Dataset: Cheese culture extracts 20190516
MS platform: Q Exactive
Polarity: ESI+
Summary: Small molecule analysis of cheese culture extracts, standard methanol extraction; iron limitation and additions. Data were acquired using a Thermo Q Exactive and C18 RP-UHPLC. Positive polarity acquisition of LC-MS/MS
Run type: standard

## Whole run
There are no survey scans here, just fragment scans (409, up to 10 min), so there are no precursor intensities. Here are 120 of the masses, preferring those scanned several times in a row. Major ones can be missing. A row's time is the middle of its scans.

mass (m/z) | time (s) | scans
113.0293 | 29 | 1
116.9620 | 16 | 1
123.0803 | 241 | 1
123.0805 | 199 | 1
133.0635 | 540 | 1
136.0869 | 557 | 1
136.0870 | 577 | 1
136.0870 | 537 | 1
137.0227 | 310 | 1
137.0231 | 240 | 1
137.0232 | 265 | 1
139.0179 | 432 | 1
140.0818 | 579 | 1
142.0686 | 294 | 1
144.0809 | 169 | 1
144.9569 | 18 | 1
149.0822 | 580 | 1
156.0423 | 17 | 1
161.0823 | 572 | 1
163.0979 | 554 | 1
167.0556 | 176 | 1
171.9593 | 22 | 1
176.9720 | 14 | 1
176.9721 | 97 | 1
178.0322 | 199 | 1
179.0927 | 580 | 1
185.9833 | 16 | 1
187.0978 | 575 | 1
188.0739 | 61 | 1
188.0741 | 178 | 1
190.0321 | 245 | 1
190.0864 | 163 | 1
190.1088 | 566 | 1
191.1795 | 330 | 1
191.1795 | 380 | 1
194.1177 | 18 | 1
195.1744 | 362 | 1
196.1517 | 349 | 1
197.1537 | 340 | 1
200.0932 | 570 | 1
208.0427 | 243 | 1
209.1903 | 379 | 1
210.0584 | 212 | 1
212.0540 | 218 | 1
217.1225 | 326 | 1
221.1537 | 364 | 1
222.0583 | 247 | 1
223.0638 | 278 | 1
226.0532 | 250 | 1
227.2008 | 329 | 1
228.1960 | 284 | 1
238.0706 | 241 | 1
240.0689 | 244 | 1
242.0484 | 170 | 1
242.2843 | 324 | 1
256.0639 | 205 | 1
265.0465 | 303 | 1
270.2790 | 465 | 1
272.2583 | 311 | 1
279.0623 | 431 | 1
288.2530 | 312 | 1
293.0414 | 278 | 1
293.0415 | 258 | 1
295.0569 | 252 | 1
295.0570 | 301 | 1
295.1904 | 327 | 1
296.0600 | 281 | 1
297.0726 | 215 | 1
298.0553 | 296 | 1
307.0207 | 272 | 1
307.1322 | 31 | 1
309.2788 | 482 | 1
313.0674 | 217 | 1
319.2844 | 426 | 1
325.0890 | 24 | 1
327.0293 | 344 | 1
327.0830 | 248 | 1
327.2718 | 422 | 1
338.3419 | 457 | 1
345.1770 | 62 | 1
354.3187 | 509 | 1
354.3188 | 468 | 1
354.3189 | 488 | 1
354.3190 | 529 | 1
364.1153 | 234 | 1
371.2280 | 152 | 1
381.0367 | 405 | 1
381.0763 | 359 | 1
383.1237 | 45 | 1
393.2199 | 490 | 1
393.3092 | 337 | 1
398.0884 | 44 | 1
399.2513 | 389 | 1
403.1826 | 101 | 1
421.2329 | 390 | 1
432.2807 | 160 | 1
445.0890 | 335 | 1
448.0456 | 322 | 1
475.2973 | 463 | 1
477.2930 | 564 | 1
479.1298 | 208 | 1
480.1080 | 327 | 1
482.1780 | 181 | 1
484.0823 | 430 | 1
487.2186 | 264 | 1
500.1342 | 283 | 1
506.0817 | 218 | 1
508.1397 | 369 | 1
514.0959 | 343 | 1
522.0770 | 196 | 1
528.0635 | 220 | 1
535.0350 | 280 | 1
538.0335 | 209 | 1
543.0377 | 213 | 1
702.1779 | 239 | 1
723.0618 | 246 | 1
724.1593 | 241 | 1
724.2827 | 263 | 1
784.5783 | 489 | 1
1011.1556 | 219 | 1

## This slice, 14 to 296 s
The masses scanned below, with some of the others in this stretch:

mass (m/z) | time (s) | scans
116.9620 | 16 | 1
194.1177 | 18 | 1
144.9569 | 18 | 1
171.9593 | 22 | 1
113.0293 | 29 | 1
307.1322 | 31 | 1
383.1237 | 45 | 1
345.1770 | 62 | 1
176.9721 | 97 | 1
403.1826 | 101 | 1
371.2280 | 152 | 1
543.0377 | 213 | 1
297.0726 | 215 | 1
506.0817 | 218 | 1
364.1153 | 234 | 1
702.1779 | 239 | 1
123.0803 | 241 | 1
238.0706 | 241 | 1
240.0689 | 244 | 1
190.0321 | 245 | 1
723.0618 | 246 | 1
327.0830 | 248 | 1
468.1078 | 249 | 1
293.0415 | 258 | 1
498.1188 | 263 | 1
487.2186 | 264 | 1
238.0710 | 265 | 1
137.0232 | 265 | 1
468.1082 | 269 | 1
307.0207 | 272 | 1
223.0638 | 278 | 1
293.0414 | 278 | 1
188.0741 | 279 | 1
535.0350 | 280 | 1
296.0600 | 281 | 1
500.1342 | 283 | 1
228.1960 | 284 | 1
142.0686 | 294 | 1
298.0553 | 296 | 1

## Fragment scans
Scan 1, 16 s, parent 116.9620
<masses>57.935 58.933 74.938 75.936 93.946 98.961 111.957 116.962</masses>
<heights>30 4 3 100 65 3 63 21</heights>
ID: Reads as inorganic or metal-containing ion.

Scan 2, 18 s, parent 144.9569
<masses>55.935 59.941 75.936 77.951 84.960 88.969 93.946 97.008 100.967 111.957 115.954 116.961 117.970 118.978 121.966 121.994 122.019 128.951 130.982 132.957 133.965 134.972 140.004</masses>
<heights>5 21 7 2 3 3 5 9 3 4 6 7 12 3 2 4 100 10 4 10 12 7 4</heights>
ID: Reads as inorganic or metal-containing ion.

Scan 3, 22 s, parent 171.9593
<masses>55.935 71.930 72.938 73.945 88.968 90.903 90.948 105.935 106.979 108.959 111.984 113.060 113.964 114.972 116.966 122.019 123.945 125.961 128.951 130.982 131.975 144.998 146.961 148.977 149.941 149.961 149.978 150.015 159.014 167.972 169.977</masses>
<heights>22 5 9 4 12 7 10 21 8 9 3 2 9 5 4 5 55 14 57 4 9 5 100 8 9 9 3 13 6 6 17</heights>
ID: Reads as inorganic or metal-containing ion.

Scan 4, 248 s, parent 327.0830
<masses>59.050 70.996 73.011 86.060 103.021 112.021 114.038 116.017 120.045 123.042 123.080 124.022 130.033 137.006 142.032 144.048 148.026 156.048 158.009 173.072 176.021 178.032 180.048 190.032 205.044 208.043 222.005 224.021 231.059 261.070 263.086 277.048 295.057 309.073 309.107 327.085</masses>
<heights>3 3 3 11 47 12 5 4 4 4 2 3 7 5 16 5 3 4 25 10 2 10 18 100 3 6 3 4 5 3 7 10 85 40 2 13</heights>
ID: C14H19N2O3S2+; most likely C14H18N2O3S2 as [M+H]+. No structure assigned.
Chance of each structure for C14H18N2O3S2 [M+H]+: COC(O)C1CSC(C2CSC(c3ccccc3O)=N2)N1 (in silico) 0.20; something else 0.80
Assigned peaks: 86.060 = C4H8NO+; 103.021 = C4H7OS+; 112.021 = C5H6NS+; 114.038 = C5H8NS+; 130.033 = C5H8NOS+; 137.006 = C7H5OS+; 142.032 = C6H8NOS+; 144.048 = C6H10NOS+; 158.009 = C6H8NS2+; 173.072 = C10H9N2O+; 178.032 = C9H8NOS+; 180.048 = C9H10NOS+; 190.032 = C10H8NOS+; 208.043 = C10H10NO2S+; 231.059 = C12H11N2OS+; 295.057 = C13H15N2O2S2+ (loss of CH4O); 309.073 = C14H17N2O2S2+ (loss of H2O); 327.085 = C14H19N2O3S2+ (precursor)

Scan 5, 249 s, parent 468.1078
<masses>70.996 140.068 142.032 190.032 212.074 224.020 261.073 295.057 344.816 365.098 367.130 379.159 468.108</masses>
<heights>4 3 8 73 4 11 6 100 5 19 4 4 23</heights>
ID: C20H26N3O4S3+; most likely C20H25N3O4S3 as [M+H]+. No structure assigned. Class: Carboxylic acids and derivatives.
Chance of each structure for C20H25N3O4S3 [M+H]+: CC(C)(C1=NC(C(=O)O)CS1)C(O)C1CSC(C2CSC(c3ccccc3O)=N2)N1 (in silico) 0.13; CC(C1=NC(C)(C(=O)O)CS1)C(O)C1CSC(C2CSC(c3ccccc3O)=N2)N1 (in silico) 0.06; COC(=O)C1(C)CSC(CC(O)C2CSC(C3CSC(c4ccccc4O)=N3)N2)=N1 (in silico) 0.04; something else 0.77
Assigned peaks: 142.032 = C6H8NOS+; 190.032 = C10H8NOS+; 224.020 = C10H10NOS2+; 295.057 = C13H15N2O2S2+; 468.108 = C20H26N3O4S3+ (precursor)

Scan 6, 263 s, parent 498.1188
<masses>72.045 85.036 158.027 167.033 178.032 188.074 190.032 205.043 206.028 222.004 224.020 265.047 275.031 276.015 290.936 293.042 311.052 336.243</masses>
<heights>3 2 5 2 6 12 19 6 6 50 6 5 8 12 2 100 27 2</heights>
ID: C21H28N3O5S3+; most likely C21H27N3O5S3 as [M+H]+. No structure assigned.
Assigned peaks: 158.027 = C6H8NO2S+; 178.032 = C9H8NOS+; 188.074 = C8H14NO2S+; 190.032 = C10H8NOS+; 205.043 = C10H9N2OS+; 206.028 = C10H8NO2S+; 222.004 = C10H8NOS2+; 224.020 = C10H10NOS2+; 265.047 = C12H13N2OS2+; 275.031 = C13H11N2OS2+; 293.042 = C13H13N2O2S2+; 311.052 = C13H15N2O3S2+

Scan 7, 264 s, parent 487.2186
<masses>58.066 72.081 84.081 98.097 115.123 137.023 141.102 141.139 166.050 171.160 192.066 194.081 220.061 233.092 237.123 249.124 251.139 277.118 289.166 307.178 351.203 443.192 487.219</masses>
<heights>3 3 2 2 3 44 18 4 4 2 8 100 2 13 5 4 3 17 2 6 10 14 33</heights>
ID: C24H31N4O7+; most likely C24H30N4O7 as [M+H]+. No structure assigned. Class: Benzene and substituted derivatives.
Chance of each structure: CC1OC(c2cccc(O)c2O)=NC1C(=O)NCCCNCCCNC(=O)c1cccc(O)c1O as [M+H]+ (in silico) 0.19; CC(O)C(NC(=O)c1cccc(O)c1O)C(=O)NCCCNCCCNC(=O)c1cccc(O)c1O as [M+H-H2O]+ 0.06; something else 0.75
Assigned peaks: 137.023 = C7H5O3+; 141.102 = C7H13N2O+; 141.139 = C8H17N2+; 192.066 = C10H10NO3+; 194.081 = C10H12NO3+; 233.092 = C12H13N2O3+; 237.123 = C12H17N2O3+; 249.124 = C13H17N2O3+; 277.118 = C14H17N2O4+; 351.203 = C17H27N4O4+; 443.192 = C22H27N4O6+ (loss of C2H4O); 487.219 = C24H31N4O7+ (precursor)

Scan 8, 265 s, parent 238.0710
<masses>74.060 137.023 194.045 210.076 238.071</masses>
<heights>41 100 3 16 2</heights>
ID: Ion formula probably C11H12NO5+.
Chance of each structure for C11H11NO5 [M+H]+: CC1OC(c2cccc(O)c2O)=NC1C(=O)O 0.07; CC1OC(=O)C1NC(=O)c1cccc(O)c1O 0.04; something else 0.89
Assigned peaks: 74.060 = C3H8NO+; 137.023 = C7H5O3+; 210.076 = C10H12NO4+ (loss of CO); 238.071 = C11H12NO5+ (precursor)

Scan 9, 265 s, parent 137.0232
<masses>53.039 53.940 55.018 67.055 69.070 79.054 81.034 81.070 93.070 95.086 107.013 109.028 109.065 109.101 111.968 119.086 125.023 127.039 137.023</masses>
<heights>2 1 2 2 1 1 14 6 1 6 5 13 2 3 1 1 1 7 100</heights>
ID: Ion formula C7H5O3+; adduct and structure open.
Assigned peaks: 53.039 = C4H5+ (loss of C3O3); 55.018 = C3H3O+ (loss of C4H2O2); 81.034 = C5H5O+ (loss of C2O2); 109.028 = C6H5O2+ (loss of CO); 137.023 = C7H5O3+ (precursor)

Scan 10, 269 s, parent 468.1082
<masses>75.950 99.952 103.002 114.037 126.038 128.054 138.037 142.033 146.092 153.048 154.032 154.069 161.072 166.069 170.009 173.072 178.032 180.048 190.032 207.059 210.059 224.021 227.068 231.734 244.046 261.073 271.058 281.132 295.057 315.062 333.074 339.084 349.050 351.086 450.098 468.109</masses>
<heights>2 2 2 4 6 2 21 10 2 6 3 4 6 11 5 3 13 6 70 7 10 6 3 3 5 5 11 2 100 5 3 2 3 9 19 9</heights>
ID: C20H26N3O4S3+; most likely C20H25N3O4S3 as [M+H]+. No structure assigned.
Assigned peaks: 126.038 = C6H8NS+; 138.037 = C7H8NS+; 142.033 = C6H8NOS+; 153.048 = C7H9N2S+; 161.072 = C9H9N2O+; 166.069 = C9H12NS+; 170.009 = C7H8NS2+; 178.032 = C9H8NOS+; 180.048 = C9H10NOS+; 190.032 = C10H8NOS+; 207.059 = C10H11N2OS+; 210.059 = C10H12NO2S+; 244.046 = C10H14NO2S2+; 295.057 = C13H15N2O2S2+; 315.062 = C16H15N2OS2+; 450.098 = C20H24N3O3S3+ (loss of H2O); 468.109 = C20H26N3O4S3+ (precursor)

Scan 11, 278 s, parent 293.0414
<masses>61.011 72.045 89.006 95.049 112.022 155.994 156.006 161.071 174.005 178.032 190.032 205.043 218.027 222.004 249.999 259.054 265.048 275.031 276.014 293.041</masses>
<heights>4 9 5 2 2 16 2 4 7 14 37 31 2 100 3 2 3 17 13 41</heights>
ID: Ion formula C13H13N2O2S2+; adduct and structure open.
Assigned peaks: 61.011 = C2H5S+; 72.045 = C3H6NO+; 89.006 = C3H5OS+; 155.994 = C6H6NS2+; 174.005 = C6H8NOS2+; 178.032 = C9H8NOS+; 190.032 = C10H8NOS+; 205.043 = C10H9N2OS+ (loss of C3H4OS); 222.004 = C10H8NOS2+ (loss of C3H5NO); 275.031 = C13H11N2OS2+ (loss of H2O); 276.014 = C13H10NO2S2+ (loss of NH3); 293.041 = C13H13N2O2S2+ (precursor)

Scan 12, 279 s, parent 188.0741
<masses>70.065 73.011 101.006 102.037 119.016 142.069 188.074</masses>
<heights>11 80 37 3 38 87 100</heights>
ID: Ion formula C8H14NO2S+; adduct and structure open. Class: Carboxylic acids and derivatives.
Assigned peaks: 70.065 = C4H8N+; 73.011 = C3H5S+; 101.006 = C4H5OS+ (loss of C4H9NO); 119.016 = C4H7O2S+ (loss of C4H7N); 142.069 = C7H12NS+ (loss of CH2O2); 188.074 = C8H14NO2S+ (precursor)

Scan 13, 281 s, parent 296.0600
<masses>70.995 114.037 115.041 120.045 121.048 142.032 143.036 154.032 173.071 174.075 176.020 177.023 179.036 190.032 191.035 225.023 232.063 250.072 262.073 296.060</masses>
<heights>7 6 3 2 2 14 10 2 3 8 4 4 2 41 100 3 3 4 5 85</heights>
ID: Not annotated.

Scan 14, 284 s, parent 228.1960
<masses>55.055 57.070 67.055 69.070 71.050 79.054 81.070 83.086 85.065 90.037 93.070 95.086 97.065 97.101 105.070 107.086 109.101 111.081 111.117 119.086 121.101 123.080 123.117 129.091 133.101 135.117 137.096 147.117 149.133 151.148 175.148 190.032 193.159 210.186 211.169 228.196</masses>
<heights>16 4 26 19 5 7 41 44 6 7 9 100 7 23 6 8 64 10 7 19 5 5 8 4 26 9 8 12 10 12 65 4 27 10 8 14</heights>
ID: Ion formula C13H26NO2+; adduct and structure open. Class: Fatty Acyls.
Assigned peaks: 55.055 = C4H7+; 67.055 = C5H7+; 69.070 = C5H9+; 71.050 = C4H7O+; 79.054 = C6H7+; 81.070 = C6H9+; 83.086 = C6H11+; 85.065 = C5H9O+; 93.070 = C7H9+; 95.086 = C7H11+; 97.065 = C6H9O+; 97.101 = C7H13+; 105.070 = C8H9+; 107.086 = C8H11+; 109.101 = C8H13+; 111.081 = C7H11O+; 111.117 = C8H15+; 119.086 = C9H11+; 121.101 = C9H13+; 123.080 = C8H11O+; 123.117 = C9H15+; 129.091 = C7H13O2+ (loss of C6H13N); 133.101 = C10H13+; 135.117 = C10H15+; 147.117 = C11H15+; 149.133 = C11H17+; 151.148 = C11H19+ (loss of C2H7NO2); 175.148 = C13H19+ (loss of 2 H2O + NH3); 193.159 = C13H21O+ (loss of H2O + NH3); 210.186 = C13H24NO+ (loss of H2O); 211.169 = C13H23O2+ (loss of NH3); 228.196 = C13H26NO2+ (precursor)

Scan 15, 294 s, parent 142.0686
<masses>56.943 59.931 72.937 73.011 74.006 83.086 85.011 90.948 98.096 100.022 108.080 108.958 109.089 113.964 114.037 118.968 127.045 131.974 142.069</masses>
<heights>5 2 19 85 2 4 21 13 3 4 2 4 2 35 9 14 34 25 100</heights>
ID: Ion formula C7H12NS+; adduct and structure open.
Chance of each structure: 2-Isopropyl-4-methylthiazole, Cc1csc(C(C)C)n1 as [M+H]+ 0.13; 2-ethyl-3,5-dimethyl-1,3-thiazol-3-ium, CCc1sc(C)c[n+]1C as [M]+ 0.07; something else 0.80
Assigned peaks: 73.011 = C3H5S+ (loss of C4H7N); 83.086 = C6H11+ (loss of CHNS); 85.011 = C4H5S+ (loss of C3H7N); 100.022 = C4H6NS+ (loss of C3H6); 114.037 = C5H8NS+ (loss of C2H4); 142.069 = C7H12NS+ (precursor)

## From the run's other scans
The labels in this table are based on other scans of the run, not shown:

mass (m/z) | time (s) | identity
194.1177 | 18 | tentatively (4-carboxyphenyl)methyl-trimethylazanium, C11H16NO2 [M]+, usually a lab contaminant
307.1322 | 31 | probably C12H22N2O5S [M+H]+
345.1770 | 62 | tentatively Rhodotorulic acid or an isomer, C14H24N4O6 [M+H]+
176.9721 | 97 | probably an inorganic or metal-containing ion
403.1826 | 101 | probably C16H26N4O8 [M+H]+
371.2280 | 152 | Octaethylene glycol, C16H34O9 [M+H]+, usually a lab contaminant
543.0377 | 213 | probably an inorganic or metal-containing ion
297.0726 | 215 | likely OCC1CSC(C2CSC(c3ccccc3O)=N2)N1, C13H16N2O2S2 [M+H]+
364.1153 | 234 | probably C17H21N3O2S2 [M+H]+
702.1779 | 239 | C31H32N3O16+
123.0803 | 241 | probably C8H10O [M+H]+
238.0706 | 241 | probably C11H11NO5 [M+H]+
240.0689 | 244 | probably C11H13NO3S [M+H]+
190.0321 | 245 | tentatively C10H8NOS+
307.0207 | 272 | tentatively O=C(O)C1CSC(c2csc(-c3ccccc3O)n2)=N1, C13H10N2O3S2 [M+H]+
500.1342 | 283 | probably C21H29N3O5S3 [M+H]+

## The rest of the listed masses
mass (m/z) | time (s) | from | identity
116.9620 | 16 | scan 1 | probably an inorganic or metal-containing ion
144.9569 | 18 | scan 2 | probably an inorganic or metal-containing ion
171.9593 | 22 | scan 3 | probably an inorganic or metal-containing ion
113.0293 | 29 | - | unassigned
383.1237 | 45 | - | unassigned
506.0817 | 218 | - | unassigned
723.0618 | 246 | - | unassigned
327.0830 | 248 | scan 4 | probably C14H18N2O3S2 [M+H]+
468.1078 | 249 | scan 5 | probably C20H25N3O4S3 [M+H]+
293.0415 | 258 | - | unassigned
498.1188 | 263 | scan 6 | probably C21H27N3O5S3 [M+H]+
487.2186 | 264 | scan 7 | probably C24H30N4O7 [M+H]+
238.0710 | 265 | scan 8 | tentatively C11H12NO5+
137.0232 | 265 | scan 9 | C7H5O3+
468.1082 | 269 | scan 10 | probably C20H25N3O4S3 [M+H]+
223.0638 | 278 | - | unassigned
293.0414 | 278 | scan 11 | C13H13N2O2S2+
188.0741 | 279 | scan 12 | C8H14NO2S+
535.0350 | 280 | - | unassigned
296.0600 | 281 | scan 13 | unassigned
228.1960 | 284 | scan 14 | C13H26NO2+
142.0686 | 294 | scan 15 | C7H12NS+
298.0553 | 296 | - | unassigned